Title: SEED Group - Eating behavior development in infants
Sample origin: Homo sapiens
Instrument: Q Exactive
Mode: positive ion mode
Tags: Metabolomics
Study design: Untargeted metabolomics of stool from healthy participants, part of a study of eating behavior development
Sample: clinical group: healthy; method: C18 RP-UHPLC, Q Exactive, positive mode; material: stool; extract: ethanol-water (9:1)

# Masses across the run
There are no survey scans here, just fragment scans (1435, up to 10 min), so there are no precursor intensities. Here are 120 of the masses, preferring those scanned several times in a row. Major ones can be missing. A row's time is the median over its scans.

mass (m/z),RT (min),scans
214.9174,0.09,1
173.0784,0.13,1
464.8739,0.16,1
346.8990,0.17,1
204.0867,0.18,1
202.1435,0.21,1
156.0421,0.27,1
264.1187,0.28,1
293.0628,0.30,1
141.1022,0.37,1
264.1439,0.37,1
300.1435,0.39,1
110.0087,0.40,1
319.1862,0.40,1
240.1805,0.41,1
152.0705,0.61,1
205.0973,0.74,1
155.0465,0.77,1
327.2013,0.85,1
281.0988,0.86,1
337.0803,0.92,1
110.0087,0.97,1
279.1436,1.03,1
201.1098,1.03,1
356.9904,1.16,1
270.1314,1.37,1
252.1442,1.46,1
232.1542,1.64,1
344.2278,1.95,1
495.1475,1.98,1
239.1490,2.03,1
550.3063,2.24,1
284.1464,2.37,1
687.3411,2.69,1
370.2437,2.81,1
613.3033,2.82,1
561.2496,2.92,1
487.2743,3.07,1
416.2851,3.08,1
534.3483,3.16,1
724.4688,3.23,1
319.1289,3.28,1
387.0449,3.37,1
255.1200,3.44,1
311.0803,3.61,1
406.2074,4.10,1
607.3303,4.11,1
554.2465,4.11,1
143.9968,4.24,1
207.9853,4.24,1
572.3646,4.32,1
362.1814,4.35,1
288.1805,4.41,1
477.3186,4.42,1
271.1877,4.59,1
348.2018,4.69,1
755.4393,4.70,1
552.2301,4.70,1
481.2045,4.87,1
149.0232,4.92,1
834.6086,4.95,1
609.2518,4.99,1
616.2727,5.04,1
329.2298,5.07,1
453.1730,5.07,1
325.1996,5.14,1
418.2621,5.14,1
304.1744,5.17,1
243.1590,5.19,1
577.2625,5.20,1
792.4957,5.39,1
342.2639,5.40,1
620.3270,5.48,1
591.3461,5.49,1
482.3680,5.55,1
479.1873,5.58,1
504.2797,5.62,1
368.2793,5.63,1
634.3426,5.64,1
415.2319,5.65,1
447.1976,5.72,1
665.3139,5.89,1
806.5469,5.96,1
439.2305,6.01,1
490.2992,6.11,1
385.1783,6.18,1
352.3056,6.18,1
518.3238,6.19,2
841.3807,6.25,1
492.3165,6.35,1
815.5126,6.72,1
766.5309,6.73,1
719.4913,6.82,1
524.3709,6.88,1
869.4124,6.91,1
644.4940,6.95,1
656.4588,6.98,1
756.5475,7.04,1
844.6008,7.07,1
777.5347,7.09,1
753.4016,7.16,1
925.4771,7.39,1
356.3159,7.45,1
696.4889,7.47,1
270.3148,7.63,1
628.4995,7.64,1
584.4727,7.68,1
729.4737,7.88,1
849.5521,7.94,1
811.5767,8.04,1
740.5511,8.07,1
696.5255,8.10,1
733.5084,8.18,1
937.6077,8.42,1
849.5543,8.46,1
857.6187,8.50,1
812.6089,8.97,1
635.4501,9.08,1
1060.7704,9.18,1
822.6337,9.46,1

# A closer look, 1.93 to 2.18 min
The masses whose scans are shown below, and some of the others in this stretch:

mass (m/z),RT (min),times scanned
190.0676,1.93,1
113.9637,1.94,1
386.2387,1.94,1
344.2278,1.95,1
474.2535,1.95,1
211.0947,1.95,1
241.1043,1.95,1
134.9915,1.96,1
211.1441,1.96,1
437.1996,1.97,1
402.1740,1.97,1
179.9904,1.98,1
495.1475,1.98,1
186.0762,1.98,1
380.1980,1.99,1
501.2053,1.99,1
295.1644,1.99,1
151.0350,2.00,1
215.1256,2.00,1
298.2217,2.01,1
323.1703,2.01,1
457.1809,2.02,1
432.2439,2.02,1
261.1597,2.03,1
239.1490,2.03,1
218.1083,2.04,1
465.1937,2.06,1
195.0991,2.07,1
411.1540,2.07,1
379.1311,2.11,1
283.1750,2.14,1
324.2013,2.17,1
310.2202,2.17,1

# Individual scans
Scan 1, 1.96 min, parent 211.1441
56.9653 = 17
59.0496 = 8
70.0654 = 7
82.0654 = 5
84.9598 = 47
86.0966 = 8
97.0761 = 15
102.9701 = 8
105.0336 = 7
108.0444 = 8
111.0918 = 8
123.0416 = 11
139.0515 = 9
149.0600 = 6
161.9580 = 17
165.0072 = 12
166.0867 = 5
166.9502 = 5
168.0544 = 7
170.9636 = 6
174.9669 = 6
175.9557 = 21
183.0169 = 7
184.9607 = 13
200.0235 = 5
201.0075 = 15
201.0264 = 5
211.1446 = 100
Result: Best ion formula, uncertain: C11H19N2O2+. Some main peaks are unassigned, so the spectrum may be mixed.

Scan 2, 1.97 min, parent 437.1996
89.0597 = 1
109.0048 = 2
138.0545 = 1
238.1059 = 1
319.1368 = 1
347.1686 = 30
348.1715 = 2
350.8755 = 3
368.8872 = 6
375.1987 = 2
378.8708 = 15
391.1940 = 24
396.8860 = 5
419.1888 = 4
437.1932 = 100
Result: Mass differences fit H2O to 419.1888, CH2O2 to 391.1940.

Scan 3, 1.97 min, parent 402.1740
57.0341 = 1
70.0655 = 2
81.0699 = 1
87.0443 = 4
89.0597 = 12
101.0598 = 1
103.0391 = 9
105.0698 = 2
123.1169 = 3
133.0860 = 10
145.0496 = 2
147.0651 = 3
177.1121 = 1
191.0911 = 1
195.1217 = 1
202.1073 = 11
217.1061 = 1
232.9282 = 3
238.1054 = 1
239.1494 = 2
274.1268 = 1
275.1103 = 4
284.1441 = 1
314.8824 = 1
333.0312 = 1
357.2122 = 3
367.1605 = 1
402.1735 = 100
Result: Formula candidates: C18H28NO9+, score 0.10. Low-mass fragments fit 123.1169 C9H15+, 103.0391 C4H7O3+, 89.0597 C4H9O2+, 87.0443 C4H7O2+, 70.0655 C4H8N+. Possible markers: 89.0597 (polyethylene glycol unit), 70.0655 (proline immonium).

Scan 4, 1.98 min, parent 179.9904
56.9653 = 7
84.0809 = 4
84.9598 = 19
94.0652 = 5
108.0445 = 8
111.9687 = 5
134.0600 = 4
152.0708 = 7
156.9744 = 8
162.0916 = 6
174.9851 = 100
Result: Unassigned.

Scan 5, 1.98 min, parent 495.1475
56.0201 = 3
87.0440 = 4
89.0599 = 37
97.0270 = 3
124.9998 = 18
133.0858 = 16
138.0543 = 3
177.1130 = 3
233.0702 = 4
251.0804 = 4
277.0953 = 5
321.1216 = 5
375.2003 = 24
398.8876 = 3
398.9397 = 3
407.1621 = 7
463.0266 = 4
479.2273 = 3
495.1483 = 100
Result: Best ion formula, uncertain: C21H28NaO12+. This scan alone may not settle the call. (p = 0.71)

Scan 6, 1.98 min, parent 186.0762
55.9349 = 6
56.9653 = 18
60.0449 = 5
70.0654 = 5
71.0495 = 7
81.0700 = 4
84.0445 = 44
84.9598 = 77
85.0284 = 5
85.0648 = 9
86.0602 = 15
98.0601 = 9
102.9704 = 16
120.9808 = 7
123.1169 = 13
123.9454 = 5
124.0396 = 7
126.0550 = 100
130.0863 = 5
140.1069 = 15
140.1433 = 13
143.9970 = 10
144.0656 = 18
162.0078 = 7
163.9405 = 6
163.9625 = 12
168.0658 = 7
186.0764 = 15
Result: Ion formula C8H12NO4+; adduct and structure open. (p = 1.00).
Structure candidates for C8H13NO5 [M+H-H2O]+, most likely first: CC(=O)NC1C2OCC(O2)C(O)C1O 16%; none of these 84%

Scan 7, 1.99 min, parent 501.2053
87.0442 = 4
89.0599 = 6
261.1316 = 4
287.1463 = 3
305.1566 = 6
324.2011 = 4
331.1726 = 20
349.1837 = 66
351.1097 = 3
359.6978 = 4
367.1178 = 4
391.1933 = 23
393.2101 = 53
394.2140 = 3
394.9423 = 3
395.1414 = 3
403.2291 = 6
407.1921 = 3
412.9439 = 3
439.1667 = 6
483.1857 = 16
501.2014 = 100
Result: Formula candidates: C26H33N2O6S+, score 0.20. Low-mass fragments fit 89.0599 C4H9O2+, 87.0442 C4H7O2+.

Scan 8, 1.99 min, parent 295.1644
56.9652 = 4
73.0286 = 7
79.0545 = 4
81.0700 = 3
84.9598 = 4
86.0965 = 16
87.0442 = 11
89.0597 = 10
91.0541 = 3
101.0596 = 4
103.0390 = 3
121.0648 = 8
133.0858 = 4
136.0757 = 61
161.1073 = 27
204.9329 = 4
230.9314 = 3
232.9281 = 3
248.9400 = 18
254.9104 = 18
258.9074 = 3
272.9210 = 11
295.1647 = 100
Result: Ion C15H23N2O4+, likely [M+H]+ of C15H22N2O4; structure open. (p = 0.88).
Structure candidates for C15H22N2O4 [M+H]+, most likely first: H-Tyr-Leu-OH, CC(C)CC(NC(=O)C(N)Cc1ccc(O)cc1)C(=O)O 14%; CCCCC(NC(=O)C(N)Cc1ccc(O)cc1)C(=O)O 5%; H-Tyr-Ile-OH, CCC(C)C(NC(=O)C(N)Cc1ccc(O)cc1)C(=O)O 4%; CC(C)(C)C(NC(=O)C(N)Cc1ccc(O)cc1)C(=O)O 3%; none of these 74%

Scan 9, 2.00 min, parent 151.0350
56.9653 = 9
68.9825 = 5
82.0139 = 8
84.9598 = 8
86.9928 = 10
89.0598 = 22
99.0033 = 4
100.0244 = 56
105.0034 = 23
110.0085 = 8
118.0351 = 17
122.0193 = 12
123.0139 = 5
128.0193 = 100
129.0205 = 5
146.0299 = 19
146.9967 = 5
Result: Reads as magnesium adduct ion (MgC5H7N2O2+). (p = 0.79)

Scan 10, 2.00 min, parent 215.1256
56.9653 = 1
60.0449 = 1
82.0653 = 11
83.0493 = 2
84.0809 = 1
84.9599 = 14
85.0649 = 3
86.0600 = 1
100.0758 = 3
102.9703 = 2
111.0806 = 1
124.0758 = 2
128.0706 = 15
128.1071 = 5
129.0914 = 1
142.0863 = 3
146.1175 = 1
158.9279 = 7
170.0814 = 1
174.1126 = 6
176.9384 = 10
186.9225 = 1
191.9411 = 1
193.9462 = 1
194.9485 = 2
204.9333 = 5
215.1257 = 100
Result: Likely inorganic or metal-containing ion. This scan alone may not settle the call. (p = 0.78)

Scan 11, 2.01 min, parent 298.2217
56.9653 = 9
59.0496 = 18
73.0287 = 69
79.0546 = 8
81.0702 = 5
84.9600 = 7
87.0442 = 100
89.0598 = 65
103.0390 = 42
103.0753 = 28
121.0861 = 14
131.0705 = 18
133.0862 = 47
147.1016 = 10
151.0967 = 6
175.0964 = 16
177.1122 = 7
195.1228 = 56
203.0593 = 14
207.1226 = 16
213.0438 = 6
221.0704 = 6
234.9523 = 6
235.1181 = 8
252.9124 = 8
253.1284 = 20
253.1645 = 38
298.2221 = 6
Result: Mass differences fit C2H7N to 253.1645. Low-mass fragments fit 121.0861 C5H13O3+, 89.0598 C4H9O2+, 87.0442 C4H7O2+, 73.0287 C3H5O2+, 59.0496 C3H7O+. Possible markers: 89.0598 (polyethylene glycol unit).

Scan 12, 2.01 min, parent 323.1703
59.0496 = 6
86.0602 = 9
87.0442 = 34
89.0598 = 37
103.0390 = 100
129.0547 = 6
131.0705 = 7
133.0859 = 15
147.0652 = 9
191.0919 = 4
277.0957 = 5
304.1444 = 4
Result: Ion formula C14H27O8+; adduct and structure open. (p = 1.00).
Structure candidates for C14H26O8 [M+H]+, most likely first: 1,4,7,10,13,16,19-heptaoxacyclohenicosan-2-one, O=C1COCCOCCOCCOCCOCCOCCO1 43%; none of these 57%

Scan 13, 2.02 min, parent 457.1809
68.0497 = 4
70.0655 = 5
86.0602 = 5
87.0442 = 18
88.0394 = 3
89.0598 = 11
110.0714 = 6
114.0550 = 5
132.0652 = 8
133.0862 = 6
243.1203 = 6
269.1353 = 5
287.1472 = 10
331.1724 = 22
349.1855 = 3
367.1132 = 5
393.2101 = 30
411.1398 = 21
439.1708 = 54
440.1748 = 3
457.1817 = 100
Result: Mass differences fit H2O to 439.1708, C2H6O to 411.1398. Low-mass fragments fit 132.0652 C5H10NO3+, 114.0550 C5H8NO2+, 110.0714 C5H8N3+, 89.0598 C4H9O2+, 87.0442 C4H7O2+. Possible markers: 89.0598 (polyethylene glycol unit).

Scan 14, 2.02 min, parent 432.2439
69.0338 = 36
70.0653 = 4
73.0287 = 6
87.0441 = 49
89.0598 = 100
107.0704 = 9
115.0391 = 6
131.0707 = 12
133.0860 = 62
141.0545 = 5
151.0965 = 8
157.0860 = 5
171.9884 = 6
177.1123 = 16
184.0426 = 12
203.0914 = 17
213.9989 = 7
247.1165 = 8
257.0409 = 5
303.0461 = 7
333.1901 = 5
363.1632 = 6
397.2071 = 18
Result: Formula candidates: C17H38NO11+, score 0.46. Mass differences fit H2O + NH3 to 397.2071. Low-mass fragments fit 131.0707 C6H11O3+, 107.0704 C4H11O3+, 89.0598 C4H9O2+, 87.0441 C4H7O2+, 69.0338 C4H5O+. Possible markers: 89.0598 (polyethylene glycol unit).

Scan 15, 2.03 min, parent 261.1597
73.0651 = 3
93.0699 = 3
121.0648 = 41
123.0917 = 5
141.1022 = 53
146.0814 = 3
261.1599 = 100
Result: Ion C15H21N2O2+, likely [M+H]+ of C15H20N2O2; structure open. (p = 0.75)

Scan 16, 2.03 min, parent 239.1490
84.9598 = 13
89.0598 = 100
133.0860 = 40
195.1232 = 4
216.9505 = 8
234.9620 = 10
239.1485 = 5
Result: [M+H]+ of C10H22O6, probably pentaethylene glycol, OCCOCCOCCOCCOCCO. (p = 0.87).
Structure candidates for C10H22O6 [M+H]+, most likely first: pentaethylene glycol, OCCOCCOCCOCCOCCO 87%; none of these 13%

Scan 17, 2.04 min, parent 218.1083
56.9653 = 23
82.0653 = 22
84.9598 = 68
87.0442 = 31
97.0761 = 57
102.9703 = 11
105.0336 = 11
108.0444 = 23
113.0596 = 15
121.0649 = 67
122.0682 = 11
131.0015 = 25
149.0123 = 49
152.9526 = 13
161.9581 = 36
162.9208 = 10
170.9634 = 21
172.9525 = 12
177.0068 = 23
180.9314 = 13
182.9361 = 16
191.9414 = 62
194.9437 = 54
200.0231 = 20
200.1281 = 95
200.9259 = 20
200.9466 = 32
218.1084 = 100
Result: Low-mass fragments fit 97.0761 C5H9N2+.

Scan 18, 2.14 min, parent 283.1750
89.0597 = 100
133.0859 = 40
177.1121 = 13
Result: C12H26O7, seen as [M+H]+. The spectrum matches Hexaethylene glycol, OCCOCCOCCOCCOCCOCCO (MSI level 2).

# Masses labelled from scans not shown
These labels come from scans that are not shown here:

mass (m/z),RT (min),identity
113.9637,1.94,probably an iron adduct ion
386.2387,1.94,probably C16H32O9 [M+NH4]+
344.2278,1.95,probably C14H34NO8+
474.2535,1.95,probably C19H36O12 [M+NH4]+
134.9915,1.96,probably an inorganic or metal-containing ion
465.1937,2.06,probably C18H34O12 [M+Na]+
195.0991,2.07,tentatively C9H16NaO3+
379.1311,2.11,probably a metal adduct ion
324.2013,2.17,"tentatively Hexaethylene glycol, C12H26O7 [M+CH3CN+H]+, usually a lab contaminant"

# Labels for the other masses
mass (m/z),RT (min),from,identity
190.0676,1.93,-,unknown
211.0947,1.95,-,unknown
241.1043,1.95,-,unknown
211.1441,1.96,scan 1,tentatively C11H19N2O2+ (the spectrum may be mixed)
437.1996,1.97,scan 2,unknown
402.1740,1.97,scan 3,unknown
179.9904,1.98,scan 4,unknown
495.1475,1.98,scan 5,tentatively C21H28NaO12+
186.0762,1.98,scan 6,C8H12NO4+
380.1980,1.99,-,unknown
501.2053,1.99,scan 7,unknown
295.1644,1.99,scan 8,probably C15H22N2O4 [M+H]+
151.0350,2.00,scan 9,probably a magnesium adduct ion
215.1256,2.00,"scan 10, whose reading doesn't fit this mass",unknown
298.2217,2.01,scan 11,unknown
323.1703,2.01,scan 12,C14H27O8+
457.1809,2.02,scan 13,unknown
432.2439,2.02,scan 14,unknown
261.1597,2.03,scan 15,probably C15H20N2O2 [M+H]+
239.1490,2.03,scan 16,"likely pentaethylene glycol, C10H22O6 [M+H]+, usually a lab contaminant"
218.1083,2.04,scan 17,unknown
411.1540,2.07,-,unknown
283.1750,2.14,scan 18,"putatively Hexaethylene glycol, C12H26O7 [M+H]+, usually a lab contaminant"
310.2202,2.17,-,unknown